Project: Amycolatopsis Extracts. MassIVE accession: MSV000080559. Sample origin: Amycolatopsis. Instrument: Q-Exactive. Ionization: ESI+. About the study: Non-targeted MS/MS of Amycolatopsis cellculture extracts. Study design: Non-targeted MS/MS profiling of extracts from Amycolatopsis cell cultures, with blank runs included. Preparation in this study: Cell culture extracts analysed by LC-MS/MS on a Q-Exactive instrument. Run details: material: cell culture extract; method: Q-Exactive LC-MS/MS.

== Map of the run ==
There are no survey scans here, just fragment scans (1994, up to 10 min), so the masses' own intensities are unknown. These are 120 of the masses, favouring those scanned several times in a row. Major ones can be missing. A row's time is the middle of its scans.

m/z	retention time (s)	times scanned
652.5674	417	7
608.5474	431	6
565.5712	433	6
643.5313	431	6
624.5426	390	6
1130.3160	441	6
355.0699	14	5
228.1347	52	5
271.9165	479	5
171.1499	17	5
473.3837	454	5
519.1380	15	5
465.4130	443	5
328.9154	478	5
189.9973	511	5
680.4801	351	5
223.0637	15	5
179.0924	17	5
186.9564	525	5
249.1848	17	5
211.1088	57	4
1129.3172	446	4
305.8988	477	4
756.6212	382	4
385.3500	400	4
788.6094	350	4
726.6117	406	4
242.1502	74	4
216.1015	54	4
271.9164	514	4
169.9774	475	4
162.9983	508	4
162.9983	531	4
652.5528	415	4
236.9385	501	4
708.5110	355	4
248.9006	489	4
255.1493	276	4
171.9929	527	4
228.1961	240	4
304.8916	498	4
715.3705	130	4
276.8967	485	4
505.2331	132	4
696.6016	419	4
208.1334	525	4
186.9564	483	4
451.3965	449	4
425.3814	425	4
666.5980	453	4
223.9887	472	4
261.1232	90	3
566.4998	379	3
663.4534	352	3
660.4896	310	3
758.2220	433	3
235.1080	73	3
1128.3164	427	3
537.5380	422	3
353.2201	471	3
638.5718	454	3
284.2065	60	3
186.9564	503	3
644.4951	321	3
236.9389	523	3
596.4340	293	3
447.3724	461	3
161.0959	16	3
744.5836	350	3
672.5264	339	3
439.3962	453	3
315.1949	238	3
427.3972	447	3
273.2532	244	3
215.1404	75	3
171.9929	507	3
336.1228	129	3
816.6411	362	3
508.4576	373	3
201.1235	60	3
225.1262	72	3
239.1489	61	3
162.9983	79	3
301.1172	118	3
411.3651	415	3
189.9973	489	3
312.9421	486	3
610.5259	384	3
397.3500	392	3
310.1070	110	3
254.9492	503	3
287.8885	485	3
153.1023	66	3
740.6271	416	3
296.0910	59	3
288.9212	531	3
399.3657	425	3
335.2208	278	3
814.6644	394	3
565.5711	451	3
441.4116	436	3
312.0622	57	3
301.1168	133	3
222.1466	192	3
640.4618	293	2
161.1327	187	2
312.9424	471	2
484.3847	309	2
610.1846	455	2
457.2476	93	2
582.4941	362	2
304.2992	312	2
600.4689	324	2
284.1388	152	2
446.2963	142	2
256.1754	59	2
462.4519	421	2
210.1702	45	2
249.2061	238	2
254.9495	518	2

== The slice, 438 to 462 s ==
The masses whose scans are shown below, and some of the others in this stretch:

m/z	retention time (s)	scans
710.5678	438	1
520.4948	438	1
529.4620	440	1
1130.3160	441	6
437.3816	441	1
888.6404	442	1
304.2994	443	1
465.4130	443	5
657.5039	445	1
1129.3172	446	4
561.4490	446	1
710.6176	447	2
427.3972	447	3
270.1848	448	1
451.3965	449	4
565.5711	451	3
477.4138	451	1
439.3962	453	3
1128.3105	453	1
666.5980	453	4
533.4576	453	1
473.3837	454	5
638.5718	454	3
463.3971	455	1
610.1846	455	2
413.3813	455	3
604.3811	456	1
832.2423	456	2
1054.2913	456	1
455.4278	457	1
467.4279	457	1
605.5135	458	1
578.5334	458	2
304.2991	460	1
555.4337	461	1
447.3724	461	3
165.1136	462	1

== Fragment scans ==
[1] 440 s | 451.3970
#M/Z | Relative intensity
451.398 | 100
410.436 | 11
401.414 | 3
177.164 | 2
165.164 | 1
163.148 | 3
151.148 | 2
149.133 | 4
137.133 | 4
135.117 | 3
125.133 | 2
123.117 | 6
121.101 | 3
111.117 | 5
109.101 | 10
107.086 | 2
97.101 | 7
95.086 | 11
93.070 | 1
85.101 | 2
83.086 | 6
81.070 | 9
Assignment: By mass alone: 165.164 C12H21+, 163.148 C12H19+, 151.148 C11H19+, 149.133 C11H17+, 137.133 C10H17+, 135.117 C10H15+, 125.133 C9H17+, 123.117 C9H15+, 121.101 C9H13+, 111.117 C8H15+, 109.101 C8H13+, 107.086 C8H11+, 97.101 C7H13+, 95.086 C7H11+, 93.070 C7H9+, 85.101 C6H13+, 83.086 C6H11+, 81.070 C6H9+. Formula: undetermined. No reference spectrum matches.

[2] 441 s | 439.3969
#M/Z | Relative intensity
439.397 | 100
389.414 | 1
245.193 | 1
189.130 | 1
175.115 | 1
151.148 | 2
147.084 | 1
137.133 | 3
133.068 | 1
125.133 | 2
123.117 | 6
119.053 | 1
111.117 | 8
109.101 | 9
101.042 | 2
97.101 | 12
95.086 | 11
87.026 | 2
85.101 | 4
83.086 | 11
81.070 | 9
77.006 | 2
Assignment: Candidate ion formulas, none certain: C28H55OS+, score 0.61. Top candidate: [M+H]+ of C28H54OS. If C28H55OS+: assigned ions: 389.414 C28H53+, 245.193 C14H29OS+, 189.130 C10H21OS+, 175.115 C9H19OS+, 151.148 C11H19+, 147.084 C7H15OS+, 137.133 C10H17+, 133.068 C6H13OS+, 125.133 C9H17+, 123.117 C9H15+, 119.053 C5H11OS+, 111.117 C8H15+, 109.101 C8H13+, 101.042 C5H9S+, 97.101 C7H13+, 95.086 C7H11+, 87.026 C4H7S+, 85.101 C6H13+, 83.086 C6H11+, 81.070 C6H9+, 77.006 C2H5OS+. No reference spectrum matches.

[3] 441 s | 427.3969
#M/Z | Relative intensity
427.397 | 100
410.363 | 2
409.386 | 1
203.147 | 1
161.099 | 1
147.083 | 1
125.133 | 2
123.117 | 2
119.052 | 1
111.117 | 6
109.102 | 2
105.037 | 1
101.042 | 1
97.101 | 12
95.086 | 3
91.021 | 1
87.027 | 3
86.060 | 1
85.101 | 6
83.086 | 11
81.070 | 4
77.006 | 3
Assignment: Ion formula probably C27H55OS+. Confidence 0.55.
Annotated peaks: 77.006 C2H5OS+; 81.070 C6H9+; 83.086 C6H11+; 85.101 C6H13+; 87.027 C4H7S+; 91.021 C3H7OS+; 95.086 C7H11+; 97.101 C7H13+; 101.042 C5H9S+; 105.037 C4H9OS+; 109.102 C8H13+; 111.117 C8H15+; 119.052 C5H11OS+; 123.117 C9H15+; 125.133 C9H17+; 147.083 C7H15OS+; 161.099 C8H17OS+; 203.147 C11H23OS+; 409.386 C27H53S+ (H2O lost); 427.397 C27H55OS+ (precursor)

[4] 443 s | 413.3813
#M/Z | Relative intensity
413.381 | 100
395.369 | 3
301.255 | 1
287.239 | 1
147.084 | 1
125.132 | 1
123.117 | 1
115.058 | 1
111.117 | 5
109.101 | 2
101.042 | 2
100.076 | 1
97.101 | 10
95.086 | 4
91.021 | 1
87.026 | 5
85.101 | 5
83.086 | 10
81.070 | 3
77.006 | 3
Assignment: Ion formula probably C26H53OS+. Confidence 0.84.
Annotated peaks: 77.006 C2H5OS+; 81.070 C6H9+; 83.086 C6H11+; 85.101 C6H13+; 87.026 C4H7S+; 91.021 C3H7OS+; 95.086 C7H11+; 97.101 C7H13+; 101.042 C5H9S+; 109.101 C8H13+; 111.117 C8H15+; 115.058 C6H11S+; 123.117 C9H15+; 125.132 C9H17+; 147.084 C7H15OS+; 287.239 C17H35OS+ (C9H18 lost); 301.255 C18H37OS+ (C8H16 lost); 395.369 C26H51S+ (H2O lost); 413.381 C26H53OS+ (precursor)

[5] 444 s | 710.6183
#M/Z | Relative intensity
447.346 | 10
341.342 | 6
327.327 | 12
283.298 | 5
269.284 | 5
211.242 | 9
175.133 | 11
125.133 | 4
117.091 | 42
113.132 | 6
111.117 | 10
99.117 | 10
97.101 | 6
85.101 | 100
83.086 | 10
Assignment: Ion formula probably C39H84NO9+. Confidence 0.54.
Annotated peaks: 83.086 C6H11+; 85.101 C6H13+; 97.101 C7H13+; 99.117 C7H15+; 111.117 C8H15+; 113.132 C8H17+; 117.091 C6H13O2+; 125.133 C9H17+; 175.133 C9H19O3+; 211.242 C15H31+; 269.284 C18H37O+; 283.298 C19H39O+; 327.327 C21H43O2+; 341.342 C22H45O2+

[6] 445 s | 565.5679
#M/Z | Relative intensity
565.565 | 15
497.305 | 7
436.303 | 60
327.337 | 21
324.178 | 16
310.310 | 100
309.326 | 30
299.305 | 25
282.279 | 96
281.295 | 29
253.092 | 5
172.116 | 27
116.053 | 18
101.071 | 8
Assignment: [M+H]+ of C36H72N2O2; a weak lead is N-[2-(hexadecanoylamino)ethyl]octadecanamide, CCCCCCCCCCCCCCCCCC(=O)NCCNC(=O)CCCCCCCCCCCCCCC or something close to it. Confidence 0.61.
Annotated peaks: 101.071 C4H9N2O+; 281.295 C18H37N2+; 282.279 C18H36NO+; 299.305 C18H39N2O+; 309.326 C20H41N2+; 310.310 C20H40NO+; 327.337 C20H43N2O+; 565.565 C36H73N2O2+ (precursor)

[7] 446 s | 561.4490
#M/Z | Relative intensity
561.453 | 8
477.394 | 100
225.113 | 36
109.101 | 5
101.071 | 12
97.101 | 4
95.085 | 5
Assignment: Ion formula probably C33H62NaO5+.
Annotated peaks: 95.085 C7H11+; 97.101 C7H13+; 109.101 C8H13+; 225.113 C12H17O4+; 561.453 C33H62NaO5+ (precursor)

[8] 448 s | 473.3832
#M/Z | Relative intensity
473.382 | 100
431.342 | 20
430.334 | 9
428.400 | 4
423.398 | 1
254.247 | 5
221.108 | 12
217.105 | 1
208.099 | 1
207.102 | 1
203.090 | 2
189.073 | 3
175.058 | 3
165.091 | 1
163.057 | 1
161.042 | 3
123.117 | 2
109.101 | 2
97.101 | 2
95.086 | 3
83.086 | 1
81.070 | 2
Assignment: By mass alone: 123.117 C9H15+, 109.101 C8H13+, 97.101 C7H13+, 95.086 C7H11+, 83.086 C6H11+, 81.070 C6H9+. Formula: undetermined. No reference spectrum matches.

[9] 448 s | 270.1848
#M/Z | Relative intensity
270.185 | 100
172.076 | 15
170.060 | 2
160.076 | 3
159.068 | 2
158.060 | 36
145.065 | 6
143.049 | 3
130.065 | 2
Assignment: C18H24NO+; most likely C18H23NO as [M+H]+. No structure assigned. Confidence 0.71.
Annotated peaks: 130.065 C9H8N+ (C9H16O lost); 143.049 C10H7O+ (C8H17N lost); 145.065 C10H9O+ (C8H15N lost); 158.060 C10H8NO+ (C8H16 lost); 160.076 C10H10NO+ (C8H14 lost); 170.060 C11H8NO+ (C7H16 lost); 172.076 C11H10NO+ (C7H14 lost); 270.185 C18H24NO+ (precursor)

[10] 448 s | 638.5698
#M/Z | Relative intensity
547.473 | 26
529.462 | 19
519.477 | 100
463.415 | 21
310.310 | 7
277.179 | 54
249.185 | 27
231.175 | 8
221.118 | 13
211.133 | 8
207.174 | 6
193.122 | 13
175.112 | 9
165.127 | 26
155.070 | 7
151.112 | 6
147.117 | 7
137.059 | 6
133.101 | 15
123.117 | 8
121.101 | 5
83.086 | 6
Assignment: C39H76NO5+; most likely C39H72O5 as [M+NH4]+. No structure assigned. Confidence 0.89.
Annotated peaks: 83.086 C6H11+; 121.101 C9H13+; 123.117 C9H15+; 133.101 C10H13+; 137.059 C8H9O2+; 147.117 C11H15+; 151.112 C10H15O+; 155.070 C8H11O3+; 165.127 C11H17O+; 175.112 C12H15O+; 193.122 C12H17O2+; 207.174 C14H23O+; 211.133 C12H19O3+; 221.118 C13H17O3+; 231.175 C16H23O+; 249.185 C16H25O2+; 277.179 C17H25O3+; 310.310 C20H40NO+; 463.415 C30H55O3+ (C9H21NO2 lost); 519.477 C34H63O3+ (C5H13NO2 lost)

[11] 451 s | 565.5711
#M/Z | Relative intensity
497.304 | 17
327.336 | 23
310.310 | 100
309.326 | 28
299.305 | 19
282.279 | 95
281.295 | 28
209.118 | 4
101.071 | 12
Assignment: Likely N-[2-(hexadecanoylamino)ethyl]octadecanamide, CCCCCCCCCCCCCCCCCC(=O)NCCNC(=O)CCCCCCCCCCCCCCC or a close isomer (C36H72N2O2, [M+H]+). Confidence 0.72.
Annotated peaks: 101.071 C4H9N2O+; 281.295 C18H37N2+; 282.279 C18H36NO+; 299.305 C18H39N2O+; 309.326 C20H41N2+; 310.310 C20H40NO+; 327.336 C20H43N2O+

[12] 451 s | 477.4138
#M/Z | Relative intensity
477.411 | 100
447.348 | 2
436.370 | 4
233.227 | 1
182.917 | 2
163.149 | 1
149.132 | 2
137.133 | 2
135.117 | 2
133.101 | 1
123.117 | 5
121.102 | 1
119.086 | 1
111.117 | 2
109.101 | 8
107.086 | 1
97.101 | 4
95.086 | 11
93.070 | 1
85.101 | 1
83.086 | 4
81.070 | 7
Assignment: By mass alone: 163.149 C12H19+, 149.132 C11H17+, 137.133 C10H17+, 135.117 C10H15+, 133.101 C10H13+, 123.117 C9H15+, 121.102 C9H13+, 119.086 C9H11+, 111.117 C8H15+, 109.101 C8H13+, 107.086 C8H11+, 97.101 C7H13+, 95.086 C7H11+, 93.070 C7H9+, 85.101 C6H13+, 83.086 C6H11+, 81.070 C6H9+. Candidate ion formulas, none certain: C27H57O6+, score 0.41. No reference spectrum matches.

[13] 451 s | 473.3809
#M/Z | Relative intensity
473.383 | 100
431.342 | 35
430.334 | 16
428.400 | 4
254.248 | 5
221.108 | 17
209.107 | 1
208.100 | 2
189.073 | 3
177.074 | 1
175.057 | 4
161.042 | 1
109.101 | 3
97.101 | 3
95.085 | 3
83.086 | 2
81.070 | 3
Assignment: By mass alone: 109.101 C8H13+, 97.101 C7H13+, 95.085 C7H11+, 81.070 C6H9+. Formula: undetermined. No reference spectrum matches.

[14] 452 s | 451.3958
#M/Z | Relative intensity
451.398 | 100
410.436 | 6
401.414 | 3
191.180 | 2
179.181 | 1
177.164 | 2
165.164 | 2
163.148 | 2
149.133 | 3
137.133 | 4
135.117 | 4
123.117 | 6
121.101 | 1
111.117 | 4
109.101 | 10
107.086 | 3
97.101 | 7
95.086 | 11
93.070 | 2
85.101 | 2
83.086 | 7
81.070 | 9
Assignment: By mass alone: 165.164 C12H21+, 163.148 C12H19+, 149.133 C11H17+, 137.133 C10H17+, 135.117 C10H15+, 123.117 C9H15+, 121.101 C9H13+, 111.117 C8H15+, 109.101 C8H13+, 107.086 C8H11+, 97.101 C7H13+, 95.086 C7H11+, 93.070 C7H9+, 85.101 C6H13+, 83.086 C6H11+, 81.070 C6H9+. Candidate ion formulas, none certain: C32H51O+, score 0.28. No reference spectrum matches.

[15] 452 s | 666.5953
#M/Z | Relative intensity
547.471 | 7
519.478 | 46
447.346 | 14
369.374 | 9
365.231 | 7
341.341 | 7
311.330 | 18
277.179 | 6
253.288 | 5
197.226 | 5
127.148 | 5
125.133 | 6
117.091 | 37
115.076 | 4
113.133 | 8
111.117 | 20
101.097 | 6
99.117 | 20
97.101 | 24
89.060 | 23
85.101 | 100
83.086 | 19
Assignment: By mass alone: 125.133 C9H17+, 113.133 C8H17+, 111.117 C8H15+, 101.097 C6H13O+, 99.117 C7H15+, 97.101 C7H13+, 89.060 C4H9O2+, 85.101 C6H13+, 83.086 C6H11+. Commonly read as 89.060 (polyethylene glycol unit), though other structures fit. Candidate ion formulas, none certain: C41H81NO3P+, score 0.09. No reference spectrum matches.

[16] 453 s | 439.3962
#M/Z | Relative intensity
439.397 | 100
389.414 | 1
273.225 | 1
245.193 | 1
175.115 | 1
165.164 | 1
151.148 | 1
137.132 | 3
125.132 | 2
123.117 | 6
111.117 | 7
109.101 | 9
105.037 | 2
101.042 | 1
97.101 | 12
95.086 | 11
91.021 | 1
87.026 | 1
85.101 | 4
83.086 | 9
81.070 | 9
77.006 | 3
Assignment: By mass alone: 165.164 C12H21+, 151.148 C11H19+, 137.132 C10H17+, 125.132 C9H17+, 123.117 C9H15+, 111.117 C8H15+, 109.101 C8H13+, 97.101 C7H13+, 95.086 C7H11+, 85.101 C6H13+, 83.086 C6H11+, 81.070 C6H9+. Candidate ion formulas, none certain: C28H55OS+, score 0.34; C31H51O+, score 0.13. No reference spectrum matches.

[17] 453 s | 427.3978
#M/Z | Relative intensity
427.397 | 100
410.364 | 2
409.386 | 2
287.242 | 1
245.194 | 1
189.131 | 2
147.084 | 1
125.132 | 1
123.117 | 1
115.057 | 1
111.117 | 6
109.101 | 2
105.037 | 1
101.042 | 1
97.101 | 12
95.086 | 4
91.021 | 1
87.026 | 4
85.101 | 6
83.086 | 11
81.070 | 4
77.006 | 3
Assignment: Ion formula probably C27H55OS+. Confidence 0.55.
Annotated peaks: 77.006 C2H5OS+; 81.070 C6H9+; 83.086 C6H11+; 85.101 C6H13+; 87.026 C4H7S+; 91.021 C3H7OS+; 95.086 C7H11+; 97.101 C7H13+; 101.042 C5H9S+; 105.037 C4H9OS+; 109.101 C8H13+; 111.117 C8H15+; 115.057 C6H11S+; 123.117 C9H15+; 125.132 C9H17+; 147.084 C7H15OS+; 189.131 C10H21OS+; 245.194 C14H29OS+ (C13H26 lost); 287.242 C17H35OS+ (C10H20 lost); 409.386 C27H53S+ (H2O lost); 427.397 C27H55OS+ (precursor)

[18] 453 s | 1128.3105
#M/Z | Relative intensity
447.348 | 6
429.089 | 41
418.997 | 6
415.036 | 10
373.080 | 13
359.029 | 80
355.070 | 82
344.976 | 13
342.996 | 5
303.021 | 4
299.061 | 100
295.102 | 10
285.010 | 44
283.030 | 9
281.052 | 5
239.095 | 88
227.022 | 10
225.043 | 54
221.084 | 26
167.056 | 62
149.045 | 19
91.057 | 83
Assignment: Likely siloxane background ion. Confidence 0.95.

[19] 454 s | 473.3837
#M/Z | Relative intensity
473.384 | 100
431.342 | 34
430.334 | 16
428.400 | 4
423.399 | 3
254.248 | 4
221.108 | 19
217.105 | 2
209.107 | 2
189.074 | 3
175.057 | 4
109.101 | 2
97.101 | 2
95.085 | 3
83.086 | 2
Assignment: By mass alone: 109.101 C8H13+, 97.101 C7H13+, 95.085 C7H11+, 83.086 C6H11+. Formula: undetermined. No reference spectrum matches.

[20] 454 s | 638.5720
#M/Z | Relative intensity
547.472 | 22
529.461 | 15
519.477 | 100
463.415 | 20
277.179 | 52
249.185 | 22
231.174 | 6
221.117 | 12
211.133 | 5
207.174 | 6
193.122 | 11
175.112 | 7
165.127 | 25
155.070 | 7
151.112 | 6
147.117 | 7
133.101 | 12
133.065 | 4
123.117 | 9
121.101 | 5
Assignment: C39H76NO5+; most likely C39H72O5 as [M+NH4]+. No structure assigned. Confidence 0.89.
Annotated peaks: 121.101 C9H13+; 123.117 C9H15+; 133.065 C9H9O+; 133.101 C10H13+; 147.117 C11H15+; 151.112 C10H15O+; 155.070 C8H11O3+; 165.127 C11H17O+; 175.112 C12H15O+; 193.122 C12H17O2+; 207.174 C14H23O+; 211.133 C12H19O3+; 221.117 C13H17O3+; 231.174 C16H23O+; 249.185 C16H25O2+; 277.179 C17H25O3+; 463.415 C30H55O3+ (C9H21NO2 lost); 519.477 C34H63O3+ (C5H13NO2 lost)

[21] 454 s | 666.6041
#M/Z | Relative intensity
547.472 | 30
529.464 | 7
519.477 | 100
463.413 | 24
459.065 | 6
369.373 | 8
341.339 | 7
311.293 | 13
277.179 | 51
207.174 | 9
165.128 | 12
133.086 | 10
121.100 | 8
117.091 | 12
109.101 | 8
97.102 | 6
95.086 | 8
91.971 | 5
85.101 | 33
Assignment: Ion formula probably C41H80NO5+. Confidence 0.64.
Annotated peaks: 85.101 C6H13+; 95.086 C7H11+; 97.102 C7H13+; 109.101 C8H13+; 117.091 C6H13O2+; 121.100 C9H13+; 165.128 C11H17O+; 207.174 C14H23O+; 277.179 C17H25O3+; 311.293 C20H39O2+; 369.373 C24H49O2+; 463.413 C30H55O3+; 519.477 C34H63O3+ (C7H17NO2 lost)

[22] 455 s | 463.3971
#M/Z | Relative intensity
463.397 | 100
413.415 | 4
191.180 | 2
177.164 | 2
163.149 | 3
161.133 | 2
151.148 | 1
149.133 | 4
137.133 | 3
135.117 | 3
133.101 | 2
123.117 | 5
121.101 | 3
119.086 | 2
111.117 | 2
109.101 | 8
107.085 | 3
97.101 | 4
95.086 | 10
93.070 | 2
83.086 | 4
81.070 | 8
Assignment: By mass alone: 163.149 C12H19+, 161.133 C12H17+, 151.148 C11H19+, 149.133 C11H17+, 137.133 C10H17+, 135.117 C10H15+, 133.101 C10H13+, 123.117 C9H15+, 121.101 C9H13+, 119.086 C9H11+, 111.117 C8H15+, 109.101 C8H13+, 107.085 C8H11+, 97.101 C7H13+, 95.086 C7H11+, 93.070 C7H9+, 83.086 C6H11+, 81.070 C6H9+. Candidate ion formulas, none certain: C30H55OS+, score 0.41. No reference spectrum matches.

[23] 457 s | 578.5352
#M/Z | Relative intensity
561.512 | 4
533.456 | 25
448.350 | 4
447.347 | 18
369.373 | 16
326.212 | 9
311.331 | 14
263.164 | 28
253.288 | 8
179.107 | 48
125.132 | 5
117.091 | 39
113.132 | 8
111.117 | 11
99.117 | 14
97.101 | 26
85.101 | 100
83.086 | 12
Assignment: C33H72NO6+; most likely C33H68O6 as [M+NH4]+. No structure assigned. Confidence 0.93.
Structure candidates for C33H68O6 [M+NH4]+, most likely first: CCCCCCCCCCCCCCCCCCOCC(C)OCC(C)OCC(C)OCC(C)OCC(C)O (19%); CCCCCCCCCCCCCCCCCCOC(C)COC(C)COC(C)COC(C)COC(C)CO (11%); CC(C)CCCCCCCCCCCCCCCOCC(C)OCC(C)OCC(C)OCC(C)OCC(C)O (in silico) (3%); other (67%)
Annotated peaks: 83.086 C6H11+; 85.101 C6H13+; 97.101 C7H13+; 99.117 C7H15+; 111.117 C8H15+; 113.132 C8H17+; 117.091 C6H13O2+; 125.132 C9H17+; 179.107 C11H15O2+; 253.288 C18H37+; 311.331 C21H43O+; 561.512 C33H69O6+ (NH3 lost)

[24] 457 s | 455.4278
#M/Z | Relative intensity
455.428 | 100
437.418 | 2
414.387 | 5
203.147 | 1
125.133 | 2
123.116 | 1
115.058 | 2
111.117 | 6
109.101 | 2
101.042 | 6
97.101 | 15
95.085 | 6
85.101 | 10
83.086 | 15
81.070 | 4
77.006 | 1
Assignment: Formula C29H58OS ([M+H]+), rings plus double bonds: 1. No structure assigned.
Annotated peaks: 77.006 C2H5OS+; 81.070 C6H9+; 83.086 C6H11+; 85.101 C6H13+; 95.085 C7H11+; 97.101 C7H13+; 101.042 C5H9S+; 109.101 C8H13+; 111.117 C8H15+; 115.058 C6H11S+; 123.116 C9H15+; 125.133 C9H17+; 203.147 C11H23OS+; 437.418 C29H57S+ (H2O lost); 455.428 C29H59OS+ (precursor)

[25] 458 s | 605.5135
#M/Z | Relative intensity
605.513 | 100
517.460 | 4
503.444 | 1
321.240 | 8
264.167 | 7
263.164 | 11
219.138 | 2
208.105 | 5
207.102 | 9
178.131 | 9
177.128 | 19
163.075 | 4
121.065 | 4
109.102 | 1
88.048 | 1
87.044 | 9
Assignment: By mass alone: 121.065 C8H9O+, 87.044 C4H7O2+. Formula: undetermined. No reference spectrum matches.

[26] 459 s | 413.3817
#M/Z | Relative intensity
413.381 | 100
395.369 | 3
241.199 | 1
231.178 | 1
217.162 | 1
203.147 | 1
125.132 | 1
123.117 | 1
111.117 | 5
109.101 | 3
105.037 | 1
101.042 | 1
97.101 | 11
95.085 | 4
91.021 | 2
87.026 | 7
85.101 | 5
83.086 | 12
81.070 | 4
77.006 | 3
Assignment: Ion formula probably C26H53OS+. Confidence 0.84.
Annotated peaks: 77.006 C2H5OS+; 81.070 C6H9+; 83.086 C6H11+; 85.101 C6H13+; 87.026 C4H7S+; 91.021 C3H7OS+; 95.085 C7H11+; 97.101 C7H13+; 101.042 C5H9S+; 105.037 C4H9OS+; 109.101 C8H13+; 111.117 C8H15+; 123.117 C9H15+; 125.132 C9H17+; 203.147 C11H23OS+; 217.162 C12H25OS+ (C14H28 lost); 231.178 C13H27OS+ (C13H26 lost); 241.199 C15H29S+ (C11H24O lost); 395.369 C26H51S+ (H2O lost); 413.381 C26H53OS+ (precursor)

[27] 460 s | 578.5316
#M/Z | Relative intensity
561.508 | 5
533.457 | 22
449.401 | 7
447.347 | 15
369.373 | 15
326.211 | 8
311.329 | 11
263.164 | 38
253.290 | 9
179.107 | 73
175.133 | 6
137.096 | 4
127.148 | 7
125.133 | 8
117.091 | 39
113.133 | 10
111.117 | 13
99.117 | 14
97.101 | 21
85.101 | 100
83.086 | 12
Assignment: C33H72NO6+; most likely C33H68O6 as [M+NH4]+. No structure assigned. A better scan would help confirm this. Confidence 0.84.
Structure candidates for C33H68O6 [M+NH4]+, most likely first: CCCCCCCCCCCCCCCCCCOCC(C)OCC(C)OCC(C)OCC(C)OCC(C)O (16%); CCCCCCCCCCCCCCCCCCOC(C)COC(C)COC(C)COC(C)COC(C)CO (9%); CC(C)CCCCCCCCCCCCCCCOCC(C)OCC(C)OCC(C)OCC(C)OCC(C)O (in silico) (3%); other (72%)
Annotated peaks: 83.086 C6H11+; 85.101 C6H13+; 97.101 C7H13+; 99.117 C7H15+; 111.117 C8H15+; 113.133 C8H17+; 117.091 C6H13O2+; 125.133 C9H17+; 127.148 C9H19+; 137.096 C9H13O+; 175.133 C9H19O3+; 179.107 C11H15O2+; 253.290 C18H37+; 311.329 C21H43O+; 561.508 C33H69O6+ (NH3 lost)

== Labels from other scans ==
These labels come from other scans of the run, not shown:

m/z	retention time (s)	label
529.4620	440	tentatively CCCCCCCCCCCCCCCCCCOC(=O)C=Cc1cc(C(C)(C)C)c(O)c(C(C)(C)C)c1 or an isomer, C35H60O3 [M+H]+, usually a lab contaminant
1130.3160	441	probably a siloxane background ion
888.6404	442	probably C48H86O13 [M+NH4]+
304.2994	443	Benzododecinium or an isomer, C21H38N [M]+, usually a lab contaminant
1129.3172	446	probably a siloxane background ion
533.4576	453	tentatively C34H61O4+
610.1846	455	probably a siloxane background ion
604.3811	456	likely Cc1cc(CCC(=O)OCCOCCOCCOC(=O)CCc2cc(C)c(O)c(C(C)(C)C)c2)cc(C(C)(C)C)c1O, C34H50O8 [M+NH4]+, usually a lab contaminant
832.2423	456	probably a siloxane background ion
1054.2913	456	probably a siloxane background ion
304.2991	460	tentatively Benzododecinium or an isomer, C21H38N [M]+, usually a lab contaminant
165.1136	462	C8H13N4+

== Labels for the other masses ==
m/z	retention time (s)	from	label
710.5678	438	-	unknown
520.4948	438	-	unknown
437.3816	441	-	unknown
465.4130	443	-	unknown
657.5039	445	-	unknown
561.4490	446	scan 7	tentatively C33H62NaO5+
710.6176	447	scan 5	tentatively C39H84NO9+
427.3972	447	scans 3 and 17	tentatively C27H55OS+
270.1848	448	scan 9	probably C18H23NO [M+H]+
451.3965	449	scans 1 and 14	unknown
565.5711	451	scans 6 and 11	likely N-[2-(hexadecanoylamino)ethyl]octadecanamide or an isomer, C36H72N2O2 [M+H]+, usually a lab contaminant
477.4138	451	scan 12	unknown
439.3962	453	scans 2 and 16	unknown
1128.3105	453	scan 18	probably a siloxane background ion
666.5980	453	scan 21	tentatively C41H80NO5+
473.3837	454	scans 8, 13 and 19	unknown
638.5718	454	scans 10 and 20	probably C39H72O5 [M+NH4]+
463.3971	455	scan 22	unknown
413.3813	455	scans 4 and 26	tentatively C26H53OS+
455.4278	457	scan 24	probably C29H58OS [M+H]+
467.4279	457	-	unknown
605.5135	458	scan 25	unknown
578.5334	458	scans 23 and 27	probably C33H68O6 [M+NH4]+
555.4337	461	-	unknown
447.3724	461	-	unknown